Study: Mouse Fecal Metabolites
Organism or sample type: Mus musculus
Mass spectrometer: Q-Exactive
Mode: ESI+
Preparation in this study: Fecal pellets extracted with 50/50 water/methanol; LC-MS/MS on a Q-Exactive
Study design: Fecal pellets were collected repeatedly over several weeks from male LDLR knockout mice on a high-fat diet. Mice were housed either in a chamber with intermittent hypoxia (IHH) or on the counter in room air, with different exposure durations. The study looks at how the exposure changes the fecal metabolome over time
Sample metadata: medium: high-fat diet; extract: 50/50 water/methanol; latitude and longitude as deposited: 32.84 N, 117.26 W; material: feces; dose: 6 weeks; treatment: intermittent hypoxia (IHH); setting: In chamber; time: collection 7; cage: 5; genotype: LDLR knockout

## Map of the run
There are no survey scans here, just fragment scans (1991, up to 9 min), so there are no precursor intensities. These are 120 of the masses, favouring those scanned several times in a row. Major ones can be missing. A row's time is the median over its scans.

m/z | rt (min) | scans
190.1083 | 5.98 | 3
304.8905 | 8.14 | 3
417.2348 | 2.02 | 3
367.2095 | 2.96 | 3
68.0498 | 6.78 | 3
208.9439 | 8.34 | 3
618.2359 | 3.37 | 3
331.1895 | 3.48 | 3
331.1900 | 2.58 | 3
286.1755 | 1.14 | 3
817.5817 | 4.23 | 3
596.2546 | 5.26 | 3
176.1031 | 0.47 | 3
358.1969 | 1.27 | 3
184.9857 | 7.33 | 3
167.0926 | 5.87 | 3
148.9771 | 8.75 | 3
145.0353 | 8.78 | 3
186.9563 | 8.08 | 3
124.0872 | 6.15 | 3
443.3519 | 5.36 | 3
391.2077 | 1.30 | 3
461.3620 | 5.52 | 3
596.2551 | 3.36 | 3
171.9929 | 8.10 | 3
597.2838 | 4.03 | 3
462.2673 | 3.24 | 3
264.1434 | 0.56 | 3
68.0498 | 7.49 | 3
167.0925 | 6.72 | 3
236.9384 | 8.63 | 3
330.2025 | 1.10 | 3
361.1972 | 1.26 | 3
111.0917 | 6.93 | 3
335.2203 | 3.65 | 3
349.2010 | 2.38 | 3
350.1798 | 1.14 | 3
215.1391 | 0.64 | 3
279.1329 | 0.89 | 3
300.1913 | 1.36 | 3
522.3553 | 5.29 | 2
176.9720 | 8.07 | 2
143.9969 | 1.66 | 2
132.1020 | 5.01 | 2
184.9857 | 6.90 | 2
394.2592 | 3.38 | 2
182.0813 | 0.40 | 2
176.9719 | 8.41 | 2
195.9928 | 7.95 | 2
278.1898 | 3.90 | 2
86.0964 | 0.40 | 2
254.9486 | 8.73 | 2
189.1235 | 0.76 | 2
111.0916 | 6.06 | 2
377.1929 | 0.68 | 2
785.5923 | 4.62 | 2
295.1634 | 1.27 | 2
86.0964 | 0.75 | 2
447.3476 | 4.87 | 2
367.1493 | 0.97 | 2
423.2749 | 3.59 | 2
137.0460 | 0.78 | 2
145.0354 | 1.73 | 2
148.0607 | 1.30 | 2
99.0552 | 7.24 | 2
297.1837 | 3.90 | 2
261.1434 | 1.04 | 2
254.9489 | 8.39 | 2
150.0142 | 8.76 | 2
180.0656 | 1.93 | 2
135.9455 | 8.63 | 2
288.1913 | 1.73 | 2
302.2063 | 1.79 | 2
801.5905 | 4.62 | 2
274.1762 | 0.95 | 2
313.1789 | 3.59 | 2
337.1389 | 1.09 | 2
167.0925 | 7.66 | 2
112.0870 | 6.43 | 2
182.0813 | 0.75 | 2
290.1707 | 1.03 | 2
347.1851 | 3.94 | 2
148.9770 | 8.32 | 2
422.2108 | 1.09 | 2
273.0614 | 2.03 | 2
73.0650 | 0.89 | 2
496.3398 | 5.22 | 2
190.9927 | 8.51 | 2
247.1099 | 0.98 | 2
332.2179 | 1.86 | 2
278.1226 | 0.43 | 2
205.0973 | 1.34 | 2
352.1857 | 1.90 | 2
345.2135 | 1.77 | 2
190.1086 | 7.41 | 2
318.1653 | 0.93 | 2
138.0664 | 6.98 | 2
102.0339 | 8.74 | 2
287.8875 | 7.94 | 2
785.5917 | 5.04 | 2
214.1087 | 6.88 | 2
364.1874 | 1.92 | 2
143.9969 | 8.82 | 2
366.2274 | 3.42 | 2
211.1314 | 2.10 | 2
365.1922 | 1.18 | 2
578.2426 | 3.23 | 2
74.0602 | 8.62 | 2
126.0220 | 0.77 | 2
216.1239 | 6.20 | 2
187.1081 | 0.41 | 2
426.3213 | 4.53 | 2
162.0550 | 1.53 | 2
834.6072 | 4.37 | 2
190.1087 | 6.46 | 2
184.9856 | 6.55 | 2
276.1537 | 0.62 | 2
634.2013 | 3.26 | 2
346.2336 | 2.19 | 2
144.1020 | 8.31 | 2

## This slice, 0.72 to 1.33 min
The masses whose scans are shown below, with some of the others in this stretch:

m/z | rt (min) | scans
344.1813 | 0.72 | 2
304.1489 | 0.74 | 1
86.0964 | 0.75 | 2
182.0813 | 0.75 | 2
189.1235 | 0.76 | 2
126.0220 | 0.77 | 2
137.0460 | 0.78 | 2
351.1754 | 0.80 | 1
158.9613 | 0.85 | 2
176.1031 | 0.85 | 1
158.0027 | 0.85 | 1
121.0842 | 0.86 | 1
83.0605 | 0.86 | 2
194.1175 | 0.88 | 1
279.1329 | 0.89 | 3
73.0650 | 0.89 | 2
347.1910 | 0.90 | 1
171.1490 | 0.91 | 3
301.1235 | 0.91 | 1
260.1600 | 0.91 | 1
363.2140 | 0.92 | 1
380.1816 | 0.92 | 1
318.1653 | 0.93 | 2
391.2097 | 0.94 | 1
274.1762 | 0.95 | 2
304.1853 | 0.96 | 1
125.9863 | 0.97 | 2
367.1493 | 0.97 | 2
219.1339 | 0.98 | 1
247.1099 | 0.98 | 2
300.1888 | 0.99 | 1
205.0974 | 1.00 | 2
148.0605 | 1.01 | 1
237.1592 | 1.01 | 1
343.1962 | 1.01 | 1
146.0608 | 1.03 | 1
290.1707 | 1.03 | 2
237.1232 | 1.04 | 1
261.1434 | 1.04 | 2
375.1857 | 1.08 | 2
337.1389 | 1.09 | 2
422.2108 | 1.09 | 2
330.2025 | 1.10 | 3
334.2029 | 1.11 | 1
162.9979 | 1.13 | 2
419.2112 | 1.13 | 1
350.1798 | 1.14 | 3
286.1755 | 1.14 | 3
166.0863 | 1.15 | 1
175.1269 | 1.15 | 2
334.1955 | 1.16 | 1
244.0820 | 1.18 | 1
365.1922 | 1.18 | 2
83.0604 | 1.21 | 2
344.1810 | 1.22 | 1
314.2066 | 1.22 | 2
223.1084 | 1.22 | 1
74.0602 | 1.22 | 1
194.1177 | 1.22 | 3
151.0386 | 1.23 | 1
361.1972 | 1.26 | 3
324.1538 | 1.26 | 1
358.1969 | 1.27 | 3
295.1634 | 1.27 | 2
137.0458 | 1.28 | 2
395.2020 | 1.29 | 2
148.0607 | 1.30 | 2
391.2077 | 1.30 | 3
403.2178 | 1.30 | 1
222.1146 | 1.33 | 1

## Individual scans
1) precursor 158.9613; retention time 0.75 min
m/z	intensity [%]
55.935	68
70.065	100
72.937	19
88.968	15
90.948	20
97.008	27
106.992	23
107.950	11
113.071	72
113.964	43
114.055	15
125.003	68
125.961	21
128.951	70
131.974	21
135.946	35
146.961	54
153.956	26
Reads as salt cluster ion. (p = 0.97)

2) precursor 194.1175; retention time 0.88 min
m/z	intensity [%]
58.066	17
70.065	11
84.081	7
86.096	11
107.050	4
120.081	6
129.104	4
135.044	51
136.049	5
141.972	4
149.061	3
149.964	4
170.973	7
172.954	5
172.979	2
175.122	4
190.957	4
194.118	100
Likely formula C11H15NO2 ([M+H]+, ion C11H16NO2+). (p = 0.82).
Peak formulas, by exact mass:
  m/z 194.118 precursor
  m/z 149.061 C9H9O2+ loss of C2H7N
  m/z 135.044 C8H7O2+ loss of C3H9N
  m/z 120.081 C8H10N+ loss of C3H6O2
  m/z 107.050 C7H7O+ loss of C4H9NO
  m/z 86.096 C5H12N+
  m/z 84.081 C5H10N+
  m/z 70.065 C4H8N+
  m/z 58.066 C3H8N+

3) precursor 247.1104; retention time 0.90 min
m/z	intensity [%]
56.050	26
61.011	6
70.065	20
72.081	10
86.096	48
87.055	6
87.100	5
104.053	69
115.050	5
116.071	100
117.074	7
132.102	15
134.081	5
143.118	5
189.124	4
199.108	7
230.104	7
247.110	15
Likely Methionylproline, CSCCC(N)C(=O)N1CCCC1C(=O)O or a close isomer (C10H18N2O3S, [M+H]+). (p = 0.71). Class: Carboxylic acids and derivatives.
Peak formulas, by exact mass:
  m/z 247.110 precursor
  m/z 199.108 C9H15N2O3+ loss of CH4S
  m/z 189.124 C8H17N2O3+ loss of C2H2S
  m/z 143.118 C7H15N2O+
  m/z 134.081 C5H12NO3+
  m/z 132.102 C6H14NO2+
  m/z 116.071 C5H10NO2+
  m/z 115.050 C4H7N2O2+
  m/z 104.053 C4H10NS+
  m/z 87.055 C3H7N2O+
  m/z 86.096 C5H12N+
  m/z 72.081 C4H10N+
  m/z 70.065 C4H8N+
  m/z 61.011 C2H5S+
  m/z 56.050 C3H6N+

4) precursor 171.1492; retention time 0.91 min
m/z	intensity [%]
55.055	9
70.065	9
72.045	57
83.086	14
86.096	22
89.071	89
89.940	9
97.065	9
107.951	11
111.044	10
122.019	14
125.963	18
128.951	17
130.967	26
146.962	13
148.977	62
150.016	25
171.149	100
[M+H]+ of C9H18N2O; a weak lead is 3-Cyclohexyl-1,1-dimethylurea, CN(C)C(=O)NC1CCCCC1 or something close to it.

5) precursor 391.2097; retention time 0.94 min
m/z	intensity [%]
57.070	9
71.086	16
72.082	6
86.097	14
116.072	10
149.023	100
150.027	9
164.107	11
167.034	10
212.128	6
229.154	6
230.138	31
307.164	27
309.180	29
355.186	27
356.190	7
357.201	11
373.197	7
Likely formula C17H30N2O8 ([M+H]+, ion C17H31N2O8+). A better scan would help confirm this. (p = 0.79).
Peak formulas, by exact mass:
  m/z 373.197 C17H29N2O7+ loss of H2O
  m/z 355.186 C17H27N2O6+ loss of 2 H2O
  m/z 309.180 C16H25N2O4+
  m/z 307.164 C16H23N2O4+
  m/z 230.138 C11H20NO4+
  m/z 229.154 C11H21N2O3+
  m/z 212.128 C11H18NO3+
  m/z 167.034 C8H7O4+
  m/z 164.107 C10H14NO+
  m/z 149.023 C8H5O3+
  m/z 86.097 C5H12N+
  m/z 72.082 C4H10N+
  m/z 71.086 C5H11+
  m/z 57.070 C4H9+

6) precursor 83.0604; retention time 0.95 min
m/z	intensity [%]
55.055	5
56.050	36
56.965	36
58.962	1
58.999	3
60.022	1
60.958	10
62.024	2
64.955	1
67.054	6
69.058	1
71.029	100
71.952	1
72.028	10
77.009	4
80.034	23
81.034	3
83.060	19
Best ion formula, uncertain: C4H7N2+. This spectrum alone may not be enough to confirm it. Much of the strong signal is not assigned to this ion.

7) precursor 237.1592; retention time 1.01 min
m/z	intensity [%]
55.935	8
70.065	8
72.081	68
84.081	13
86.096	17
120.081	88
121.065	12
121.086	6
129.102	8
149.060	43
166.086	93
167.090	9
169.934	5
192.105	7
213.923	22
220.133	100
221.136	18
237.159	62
Likely formula C13H20N2O2 ([M+H]+, ion C13H21N2O2+). (p = 0.96).
Ranked candidates for C13H20N2O2 [M+H]+:
  N-(4-aminobutyl)-3-(2-hydroxyphenyl)propanamide, NCCCCNC(=O)CCc1ccccc1O 0.19
  N-(4-aminobutyl)-3-(4-hydroxyphenyl)propanimidic acid, NCCCCNC(=O)CCc1ccc(O)cc1 0.18
  something else 0.63
Peak formulas, by exact mass:
  m/z 237.159 precursor
  m/z 220.133 C13H18NO2+ loss of NH3
  m/z 166.086 C9H12NO2+ loss of C4H9N
  m/z 149.060 C9H9O2+ loss of C4H12N2
  m/z 129.102 C6H13N2O+
  m/z 121.065 C8H9O+
  m/z 120.081 C8H10N+
  m/z 86.096 C5H12N+
  m/z 84.081 C5H10N+
  m/z 72.081 C4H10N+
  m/z 70.065 C4H8N+

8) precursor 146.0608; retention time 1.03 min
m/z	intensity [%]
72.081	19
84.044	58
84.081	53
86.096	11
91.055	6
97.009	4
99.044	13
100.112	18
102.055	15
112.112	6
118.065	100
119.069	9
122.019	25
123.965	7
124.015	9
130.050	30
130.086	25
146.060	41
The ion is C9H8NO+. May be an in-source fragment. Much of the strong signal is not assigned to this ion.

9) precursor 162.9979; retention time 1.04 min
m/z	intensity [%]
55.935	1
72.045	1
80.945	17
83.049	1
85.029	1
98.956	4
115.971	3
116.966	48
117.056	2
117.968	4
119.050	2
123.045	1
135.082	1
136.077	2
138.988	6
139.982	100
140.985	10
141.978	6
Reads as inorganic or metal-containing ion. (p = 0.80)

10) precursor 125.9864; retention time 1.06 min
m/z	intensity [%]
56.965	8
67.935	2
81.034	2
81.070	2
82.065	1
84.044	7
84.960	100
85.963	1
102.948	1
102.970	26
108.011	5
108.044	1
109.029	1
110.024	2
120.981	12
Reads as calcium adduct ion (CaC3H4NO2+). (p = 0.65)

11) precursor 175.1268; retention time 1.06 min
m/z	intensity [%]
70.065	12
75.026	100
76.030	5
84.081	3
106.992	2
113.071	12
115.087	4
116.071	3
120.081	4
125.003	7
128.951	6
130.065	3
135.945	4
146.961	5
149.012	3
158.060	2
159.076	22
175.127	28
Best ion formula, uncertain: C8H19N2S+. (p = 0.72).
Peak formulas, by exact mass:
  m/z 175.127 precursor
  m/z 75.026 C3H7S+
  m/z 70.065 C4H8N+

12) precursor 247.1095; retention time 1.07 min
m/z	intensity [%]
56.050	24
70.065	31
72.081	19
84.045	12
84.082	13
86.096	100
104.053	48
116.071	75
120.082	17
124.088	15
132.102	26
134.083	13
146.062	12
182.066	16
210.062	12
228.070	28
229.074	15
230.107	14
[M+H]+ of C10H18N2O3S; a weak lead is Methionylproline, CSCCC(N)C(=O)N1CCCC1C(=O)O or something close to it. (p = 0.67). Class: Carboxylic acids and derivatives.
Peak formulas, by exact mass:
  m/z 134.083 C8H10N2+•
  m/z 132.102 C6H14NO2+
  m/z 116.071 C5H10NO2+
  m/z 104.053 C4H10NS+
  m/z 86.096 C5H12N+
  m/z 84.082 C5H10N+
  m/z 84.045 C4H6NO+
  m/z 72.081 C4H10N+
  m/z 70.065 C4H8N+
  m/z 56.050 C3H6N+

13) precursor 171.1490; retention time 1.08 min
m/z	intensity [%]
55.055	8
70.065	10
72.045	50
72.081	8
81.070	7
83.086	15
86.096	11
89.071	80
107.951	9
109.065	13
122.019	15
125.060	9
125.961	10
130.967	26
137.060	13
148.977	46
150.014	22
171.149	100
[M+H]+ of C9H18N2O; a weak lead is 3-Cyclohexyl-1,1-dimethylurea, CN(C)C(=O)NC1CCCCC1 or something close to it. (p = 0.61).
Ranked candidates for C9H18N2O [M+H]+:
  3-Cyclohexyl-1,1-dimethylurea, CN(C)C(=O)NC1CCCCC1 0.38
  something else 0.62
Peak formulas, by exact mass:
  m/z 171.149 precursor
  m/z 89.071 C3H9N2O+ loss of C6H10
  m/z 86.096 C5H12N+ loss of C4H7NO
  m/z 83.086 C6H11+ loss of C3H8N2O
  m/z 81.070 C6H9+ loss of C3H10N2O
  m/z 72.081 C4H10N+ loss of C5H9NO
  m/z 72.045 C3H6NO+ loss of C6H13N
  m/z 70.065 C4H8N+
  m/z 55.055 C4H7+

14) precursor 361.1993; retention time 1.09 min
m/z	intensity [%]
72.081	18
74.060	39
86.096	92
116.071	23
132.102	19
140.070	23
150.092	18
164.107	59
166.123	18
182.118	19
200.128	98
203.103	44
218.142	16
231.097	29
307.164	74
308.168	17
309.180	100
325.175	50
Likely formula C16H28N2O7 ([M+H]+, ion C16H29N2O7+). (p = 0.81).
Peak formulas, by exact mass:
  m/z 325.175 C16H25N2O5+ loss of 2 H2O
  m/z 307.164 C16H23N2O4+ loss of 3 H2O
  m/z 231.097 C9H15N2O5+
  m/z 218.142 C13H18N2O+•
  m/z 203.103 C8H15N2O4+
  m/z 200.128 C10H18NO3+
  m/z 182.118 C10H16NO2+
  m/z 166.123 C10H16NO+
  m/z 164.107 C10H14NO+
  m/z 150.092 C9H12NO+
  m/z 140.070 C7H10NO2+
  m/z 132.102 C6H14NO2+
  m/z 116.071 C5H10NO2+
  m/z 86.096 C5H12N+
  m/z 74.060 C3H8NO+
  m/z 72.081 C4H10N+

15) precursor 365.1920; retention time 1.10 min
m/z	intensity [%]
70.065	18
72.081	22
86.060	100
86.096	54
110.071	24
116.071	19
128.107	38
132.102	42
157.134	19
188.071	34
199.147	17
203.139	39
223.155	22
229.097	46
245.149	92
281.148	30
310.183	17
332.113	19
Likely formula C15H28N2O8 ([M+H]+, ion C15H29N2O8+). (p = 0.86). Class: Carboxylic acids and derivatives. A better scan would help confirm this.
Peak formulas, by exact mass:
  m/z 281.148 C14H21N2O4+
  m/z 245.149 C11H21N2O4+
  m/z 223.155 C10H23O5+
  m/z 203.139 C9H19N2O3+
  m/z 188.071 C11H10NO2+
  m/z 157.134 C8H17N2O+
  m/z 132.102 C6H14NO2+
  m/z 128.107 C7H14NO+
  m/z 116.071 C5H10NO2+
  m/z 86.096 C5H12N+
  m/z 86.060 C4H8NO+
  m/z 72.081 C4H10N+
  m/z 70.065 C4H8N+

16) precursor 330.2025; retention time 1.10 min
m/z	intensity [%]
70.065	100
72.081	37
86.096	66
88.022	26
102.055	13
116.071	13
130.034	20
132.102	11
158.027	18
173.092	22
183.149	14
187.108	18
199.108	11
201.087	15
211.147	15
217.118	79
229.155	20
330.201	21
Likely formula C15H27N3O5 ([M+H]+, ion C15H28N3O5+). (p = 0.85).
Peak formulas, by exact mass:
  m/z 330.201 precursor
  m/z 229.155 C11H21N2O3+
  m/z 217.118 C9H17N2O4+
  m/z 201.087 C8H13N2O4+
  m/z 199.108 C9H15N2O3+
  m/z 187.108 C8H15N2O3+
  m/z 183.149 C10H19N2O+
  m/z 173.092 C7H13N2O3+
  m/z 132.102 C6H14NO2+
  m/z 116.071 C5H10NO2+
  m/z 102.055 C4H8NO2+
  m/z 86.096 C5H12N+
  m/z 72.081 C4H10N+
  m/z 70.065 C4H8N+

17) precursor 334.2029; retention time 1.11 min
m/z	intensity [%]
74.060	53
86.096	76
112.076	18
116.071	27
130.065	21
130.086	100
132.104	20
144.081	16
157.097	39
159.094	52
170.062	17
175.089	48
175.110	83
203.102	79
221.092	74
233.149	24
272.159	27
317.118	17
By mass alone: 144.081 C10H10N+, 130.065 C9H8N+, 116.071 C5H10NO2+, 86.096 C5H12N+, 74.060 C3H8NO+. No confident formula. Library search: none.

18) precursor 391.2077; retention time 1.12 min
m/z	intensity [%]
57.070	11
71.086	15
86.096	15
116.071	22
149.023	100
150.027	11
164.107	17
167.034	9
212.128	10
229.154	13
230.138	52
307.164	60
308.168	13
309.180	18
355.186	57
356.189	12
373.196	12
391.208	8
Likely formula C17H30N2O8 ([M+H]+, ion C17H31N2O8+). (p = 0.88). Class: Carboxylic acids and derivatives. A better scan would help confirm this.
Peak formulas, by exact mass:
  m/z 391.208 precursor
  m/z 373.196 C17H29N2O7+ loss of H2O
  m/z 355.186 C17H27N2O6+ loss of 2 H2O
  m/z 309.180 C16H25N2O4+
  m/z 307.164 C16H23N2O4+
  m/z 230.138 C11H20NO4+
  m/z 229.154 C11H21N2O3+
  m/z 212.128 C11H18NO3+
  m/z 167.034 C8H7O4+
  m/z 164.107 C10H14NO+
  m/z 149.023 C8H5O3+
  m/z 116.071 C5H10NO2+
  m/z 86.096 C5H12N+
  m/z 71.086 C5H11+
  m/z 57.070 C4H9+

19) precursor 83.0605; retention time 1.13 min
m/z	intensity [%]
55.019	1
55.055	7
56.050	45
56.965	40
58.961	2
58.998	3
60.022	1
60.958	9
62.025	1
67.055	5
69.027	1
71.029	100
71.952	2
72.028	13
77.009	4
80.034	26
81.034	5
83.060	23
Best ion formula, uncertain: C4H7N2+. This spectrum alone may not be enough to confirm it. Much of the strong signal is not assigned to this ion.

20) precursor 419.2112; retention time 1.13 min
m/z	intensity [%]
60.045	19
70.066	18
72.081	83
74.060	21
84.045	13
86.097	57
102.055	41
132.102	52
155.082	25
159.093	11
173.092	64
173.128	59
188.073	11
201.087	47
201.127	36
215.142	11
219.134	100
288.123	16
Best ion formula, uncertain: C17H31N4O8+. A better scan would help confirm this. (p = 0.68).
Peak formulas, by exact mass:
  m/z 288.123 C16H18NO4+
  m/z 219.134 C9H19N2O4+
  m/z 215.142 C15H19O+
  m/z 201.127 C14H17O+
  m/z 201.087 C8H13N2O4+
  m/z 173.128 C8H17N2O2+
  m/z 173.092 C7H13N2O3+
  m/z 155.082 C7H11N2O2+
  m/z 132.102 C6H14NO2+
  m/z 102.055 C4H8NO2+
  m/z 86.097 C5H12N+
  m/z 84.045 C4H6NO+
  m/z 74.060 C3H8NO+
  m/z 72.081 C4H10N+
  m/z 70.066 C4H8N+
  m/z 60.045 C2H6NO+

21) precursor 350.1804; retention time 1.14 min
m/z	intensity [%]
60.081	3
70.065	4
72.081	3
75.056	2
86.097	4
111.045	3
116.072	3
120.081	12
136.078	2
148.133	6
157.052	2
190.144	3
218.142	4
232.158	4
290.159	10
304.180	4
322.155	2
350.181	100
Best ion formula, uncertain: C15H28NO8+. (p = 0.64).
Peak formulas, by exact mass:
  m/z 350.181 precursor
  m/z 290.159 C13H24NO6+ loss of C2H4O2
  m/z 190.144 C9H20NO3+
  m/z 157.052 C10H7NO+•
  m/z 148.133 C7H18NO2+
  m/z 120.081 C8H10N+
  m/z 86.097 C5H12N+
  m/z 72.081 C4H10N+
  m/z 70.065 C4H8N+
  m/z 60.081 C3H10N+

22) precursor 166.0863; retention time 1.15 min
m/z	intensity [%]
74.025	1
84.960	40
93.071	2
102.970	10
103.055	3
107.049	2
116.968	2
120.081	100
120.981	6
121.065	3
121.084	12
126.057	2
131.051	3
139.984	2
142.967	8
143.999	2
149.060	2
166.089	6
[M+H]+ of C9H11NO2, probably Phenylalanine, NC(Cc1ccccc1)C(=O)O. (p = 0.82).
Ranked candidates for C9H11NO2 [M+H]+:
  Phenylalanine, NC(Cc1ccccc1)C(=O)O 0.82
  something else 0.18
Peak formulas, by exact mass:
  m/z 120.081 C8H10N+ phenylalanine immonium

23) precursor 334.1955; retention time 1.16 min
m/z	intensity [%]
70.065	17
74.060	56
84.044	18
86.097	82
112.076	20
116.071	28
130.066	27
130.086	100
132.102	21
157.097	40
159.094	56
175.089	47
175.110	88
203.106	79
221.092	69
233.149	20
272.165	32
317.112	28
[M+H]+ of C14H27N3O6; a weak lead is Thr-Thr-Leu, CC(C)CC(NC(=O)C(NC(=O)C(N)C(C)O)C(C)O)C(=O)O or something close to it. (p = 0.51).
Ranked candidates for C14H27N3O6 [M+H]+:
  Thr-Thr-Leu, CC(C)CC(NC(=O)C(NC(=O)C(N)C(C)O)C(C)O)C(=O)O 0.19
  Thr-Thr-Ile, CCC(C)C(NC(=O)C(NC(=O)C(N)C(C)O)C(C)O)C(=O)O 0.07
  something else 0.74
Peak formulas, by exact mass:
  m/z 233.149 C10H21N2O4+
  m/z 221.092 C11H13N2O3+
  m/z 203.106 C13H15O2+
  m/z 175.110 C10H13N3+•
  m/z 157.097 C7H13N2O2+
  m/z 132.102 C6H14NO2+
  m/z 130.086 C6H12NO2+
  m/z 130.066 C9H8N+
  m/z 116.071 C5H10NO2+
  m/z 112.076 C6H10NO+
  m/z 86.097 C5H12N+
  m/z 84.044 C4H6NO+
  m/z 74.060 C3H8NO+
  m/z 70.065 C4H8N+

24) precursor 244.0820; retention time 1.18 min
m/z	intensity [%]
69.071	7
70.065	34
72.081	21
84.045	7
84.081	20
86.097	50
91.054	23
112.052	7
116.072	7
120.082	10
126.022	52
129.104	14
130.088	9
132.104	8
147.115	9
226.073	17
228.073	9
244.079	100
Precursor loses H2O to 226.073. By mass alone: 86.097 C5H12N+, 84.081 C5H10N+, 84.045 C4H6NO+, 72.081 C4H10N+, 70.065 C4H8N+, 69.071 C5H9+. No confident formula. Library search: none.

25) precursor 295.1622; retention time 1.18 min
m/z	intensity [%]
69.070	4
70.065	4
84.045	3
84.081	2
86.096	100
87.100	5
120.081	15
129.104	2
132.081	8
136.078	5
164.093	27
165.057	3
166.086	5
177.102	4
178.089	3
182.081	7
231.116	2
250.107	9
By mass alone: 86.096 C5H12N+. No confident formula. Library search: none.

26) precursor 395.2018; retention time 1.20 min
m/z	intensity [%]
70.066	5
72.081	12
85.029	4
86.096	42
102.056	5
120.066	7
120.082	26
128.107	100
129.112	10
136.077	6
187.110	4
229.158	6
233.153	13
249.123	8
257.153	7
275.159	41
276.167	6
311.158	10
Best ion formula, uncertain: C16H31N2O9+. (p = 0.64).
Peak formulas, by exact mass:
  m/z 311.158 C15H23N2O5+
  m/z 275.159 C12H23N2O5+
  m/z 249.123 C13H17N2O3+
  m/z 233.153 C15H21O2+
  m/z 187.110 C13H15O+
  m/z 128.107 C7H14NO+
  m/z 120.066 C4H10NO3+
  m/z 102.056 C4H8NO2+
  m/z 86.096 C5H12N+
  m/z 85.029 C4H5O2+
  m/z 72.081 C4H10N+
  m/z 70.066 C4H8N+

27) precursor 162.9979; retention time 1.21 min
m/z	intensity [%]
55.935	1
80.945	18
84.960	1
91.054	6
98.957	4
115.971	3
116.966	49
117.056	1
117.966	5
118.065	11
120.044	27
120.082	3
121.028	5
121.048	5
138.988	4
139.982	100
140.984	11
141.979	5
Reads as inorganic or metal-containing ion. (p = 0.80)

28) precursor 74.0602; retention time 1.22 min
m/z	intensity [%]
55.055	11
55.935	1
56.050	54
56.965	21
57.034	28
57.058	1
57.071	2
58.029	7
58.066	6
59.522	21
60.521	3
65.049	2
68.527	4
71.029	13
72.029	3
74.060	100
The ion is C3H8NO+. May be an in-source fragment. (p = 1.00).
Peak formulas, by exact mass:
  m/z 74.060 precursor
  m/z 58.029 C2H4NO+ loss of CH4
  m/z 57.034 C3H5O+ loss of NH3
  m/z 56.050 C3H6N+ loss of H2O

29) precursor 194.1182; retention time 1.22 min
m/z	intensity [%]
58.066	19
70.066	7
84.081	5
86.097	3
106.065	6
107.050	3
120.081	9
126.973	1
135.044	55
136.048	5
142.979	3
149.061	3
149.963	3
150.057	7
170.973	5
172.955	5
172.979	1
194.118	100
Likely formula C11H15NO2 ([M+H]+, ion C11H16NO2+). (p = 0.82).
Peak formulas, by exact mass:
  m/z 194.118 precursor
  m/z 135.044 C8H7O2+ loss of C3H9N
  m/z 120.081 C8H10N+ loss of C3H6O2
  m/z 107.050 C7H7O+ loss of C4H9NO
  m/z 106.065 C7H8N+ loss of C4H8O2
  m/z 86.097 C5H12N+
  m/z 84.081 C5H10N+
  m/z 70.066 C4H8N+
  m/z 58.066 C3H8N+

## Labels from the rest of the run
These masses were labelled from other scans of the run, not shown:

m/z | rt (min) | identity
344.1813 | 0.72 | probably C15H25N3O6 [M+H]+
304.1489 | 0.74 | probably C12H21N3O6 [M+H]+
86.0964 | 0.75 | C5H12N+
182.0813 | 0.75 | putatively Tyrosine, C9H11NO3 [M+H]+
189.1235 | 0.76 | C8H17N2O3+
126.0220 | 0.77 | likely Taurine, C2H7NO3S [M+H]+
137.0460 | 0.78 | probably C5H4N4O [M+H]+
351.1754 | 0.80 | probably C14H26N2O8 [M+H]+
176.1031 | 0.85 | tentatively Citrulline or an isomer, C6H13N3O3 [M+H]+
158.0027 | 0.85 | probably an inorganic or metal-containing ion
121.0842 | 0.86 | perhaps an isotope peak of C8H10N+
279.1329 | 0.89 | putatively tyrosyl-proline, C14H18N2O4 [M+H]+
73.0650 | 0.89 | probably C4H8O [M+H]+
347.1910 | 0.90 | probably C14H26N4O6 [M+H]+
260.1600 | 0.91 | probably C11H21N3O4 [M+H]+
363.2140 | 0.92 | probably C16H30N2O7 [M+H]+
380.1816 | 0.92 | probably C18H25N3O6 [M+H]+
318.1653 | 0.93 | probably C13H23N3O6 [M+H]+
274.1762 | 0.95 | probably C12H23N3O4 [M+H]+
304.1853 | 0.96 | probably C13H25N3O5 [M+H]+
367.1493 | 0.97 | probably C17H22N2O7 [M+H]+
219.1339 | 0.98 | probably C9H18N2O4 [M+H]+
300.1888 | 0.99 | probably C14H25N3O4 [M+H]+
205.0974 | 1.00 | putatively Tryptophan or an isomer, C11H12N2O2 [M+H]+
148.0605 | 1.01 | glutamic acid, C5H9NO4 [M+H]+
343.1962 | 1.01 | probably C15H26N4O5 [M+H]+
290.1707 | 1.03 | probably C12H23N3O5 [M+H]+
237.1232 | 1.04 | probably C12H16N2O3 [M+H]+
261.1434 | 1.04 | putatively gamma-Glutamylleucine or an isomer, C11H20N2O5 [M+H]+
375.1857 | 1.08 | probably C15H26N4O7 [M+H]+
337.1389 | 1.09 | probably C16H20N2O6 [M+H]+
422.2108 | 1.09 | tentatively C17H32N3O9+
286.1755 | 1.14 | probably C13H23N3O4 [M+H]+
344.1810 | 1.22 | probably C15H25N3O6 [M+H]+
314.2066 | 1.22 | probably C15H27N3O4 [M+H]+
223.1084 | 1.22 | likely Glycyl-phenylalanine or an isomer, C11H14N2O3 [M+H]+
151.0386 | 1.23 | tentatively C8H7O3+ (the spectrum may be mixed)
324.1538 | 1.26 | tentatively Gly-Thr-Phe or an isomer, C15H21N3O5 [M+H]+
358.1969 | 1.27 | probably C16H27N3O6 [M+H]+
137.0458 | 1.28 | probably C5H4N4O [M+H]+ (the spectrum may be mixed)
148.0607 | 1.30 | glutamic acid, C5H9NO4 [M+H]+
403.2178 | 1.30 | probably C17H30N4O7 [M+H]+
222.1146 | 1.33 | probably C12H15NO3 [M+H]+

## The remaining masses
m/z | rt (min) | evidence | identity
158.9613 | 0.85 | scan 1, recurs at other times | probably a salt cluster ion (perhaps background, or a peak's tail)
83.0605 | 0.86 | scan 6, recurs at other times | tentatively C4H7N2+ (the spectrum may be mixed) (perhaps background, or a peak's tail)
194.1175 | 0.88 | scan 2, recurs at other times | probably C11H15NO2 [M+H]+ (perhaps background, or a peak's tail)
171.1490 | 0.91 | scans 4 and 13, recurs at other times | tentatively 3-Cyclohexyl-1,1-dimethylurea or an isomer, C9H18N2O [M+H]+ (perhaps background, or a peak's tail)
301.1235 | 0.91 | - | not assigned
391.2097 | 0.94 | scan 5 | probably C17H30N2O8 [M+H]+
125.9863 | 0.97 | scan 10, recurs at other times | probably a calcium adduct ion (perhaps background, or a peak's tail)
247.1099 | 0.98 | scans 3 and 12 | likely Methionylproline or an isomer, C10H18N2O3S [M+H]+
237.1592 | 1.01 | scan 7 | probably C13H20N2O2 [M+H]+
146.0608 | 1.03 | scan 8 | probably C9H8NO+ (the spectrum may be mixed)
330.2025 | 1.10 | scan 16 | probably C15H27N3O5 [M+H]+
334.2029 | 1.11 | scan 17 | not assigned
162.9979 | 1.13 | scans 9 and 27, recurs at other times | probably an inorganic or metal-containing ion (perhaps background, or a peak's tail)
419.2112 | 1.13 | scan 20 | tentatively C17H31N4O8+
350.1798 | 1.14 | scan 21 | tentatively C15H28NO8+
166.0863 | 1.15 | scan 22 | likely Phenylalanine, C9H11NO2 [M+H]+
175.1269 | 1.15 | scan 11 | tentatively C8H19N2S+
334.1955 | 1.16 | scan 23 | tentatively Thr-Thr-Leu or an isomer, C14H27N3O6 [M+H]+
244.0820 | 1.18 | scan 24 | not assigned
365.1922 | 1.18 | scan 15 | probably C15H28N2O8 [M+H]+
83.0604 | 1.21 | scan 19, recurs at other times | tentatively C4H7N2+ (the spectrum may be mixed) (perhaps background, or a peak's tail)
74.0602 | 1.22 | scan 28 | C3H8NO+
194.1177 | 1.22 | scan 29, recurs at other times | probably C11H15NO2 [M+H]+ (perhaps background, or a peak's tail)
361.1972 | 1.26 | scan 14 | probably C16H28N2O7 [M+H]+
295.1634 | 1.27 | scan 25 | not assigned
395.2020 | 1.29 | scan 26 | tentatively C16H31N2O9+
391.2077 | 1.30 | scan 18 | probably C17H30N2O8 [M+H]+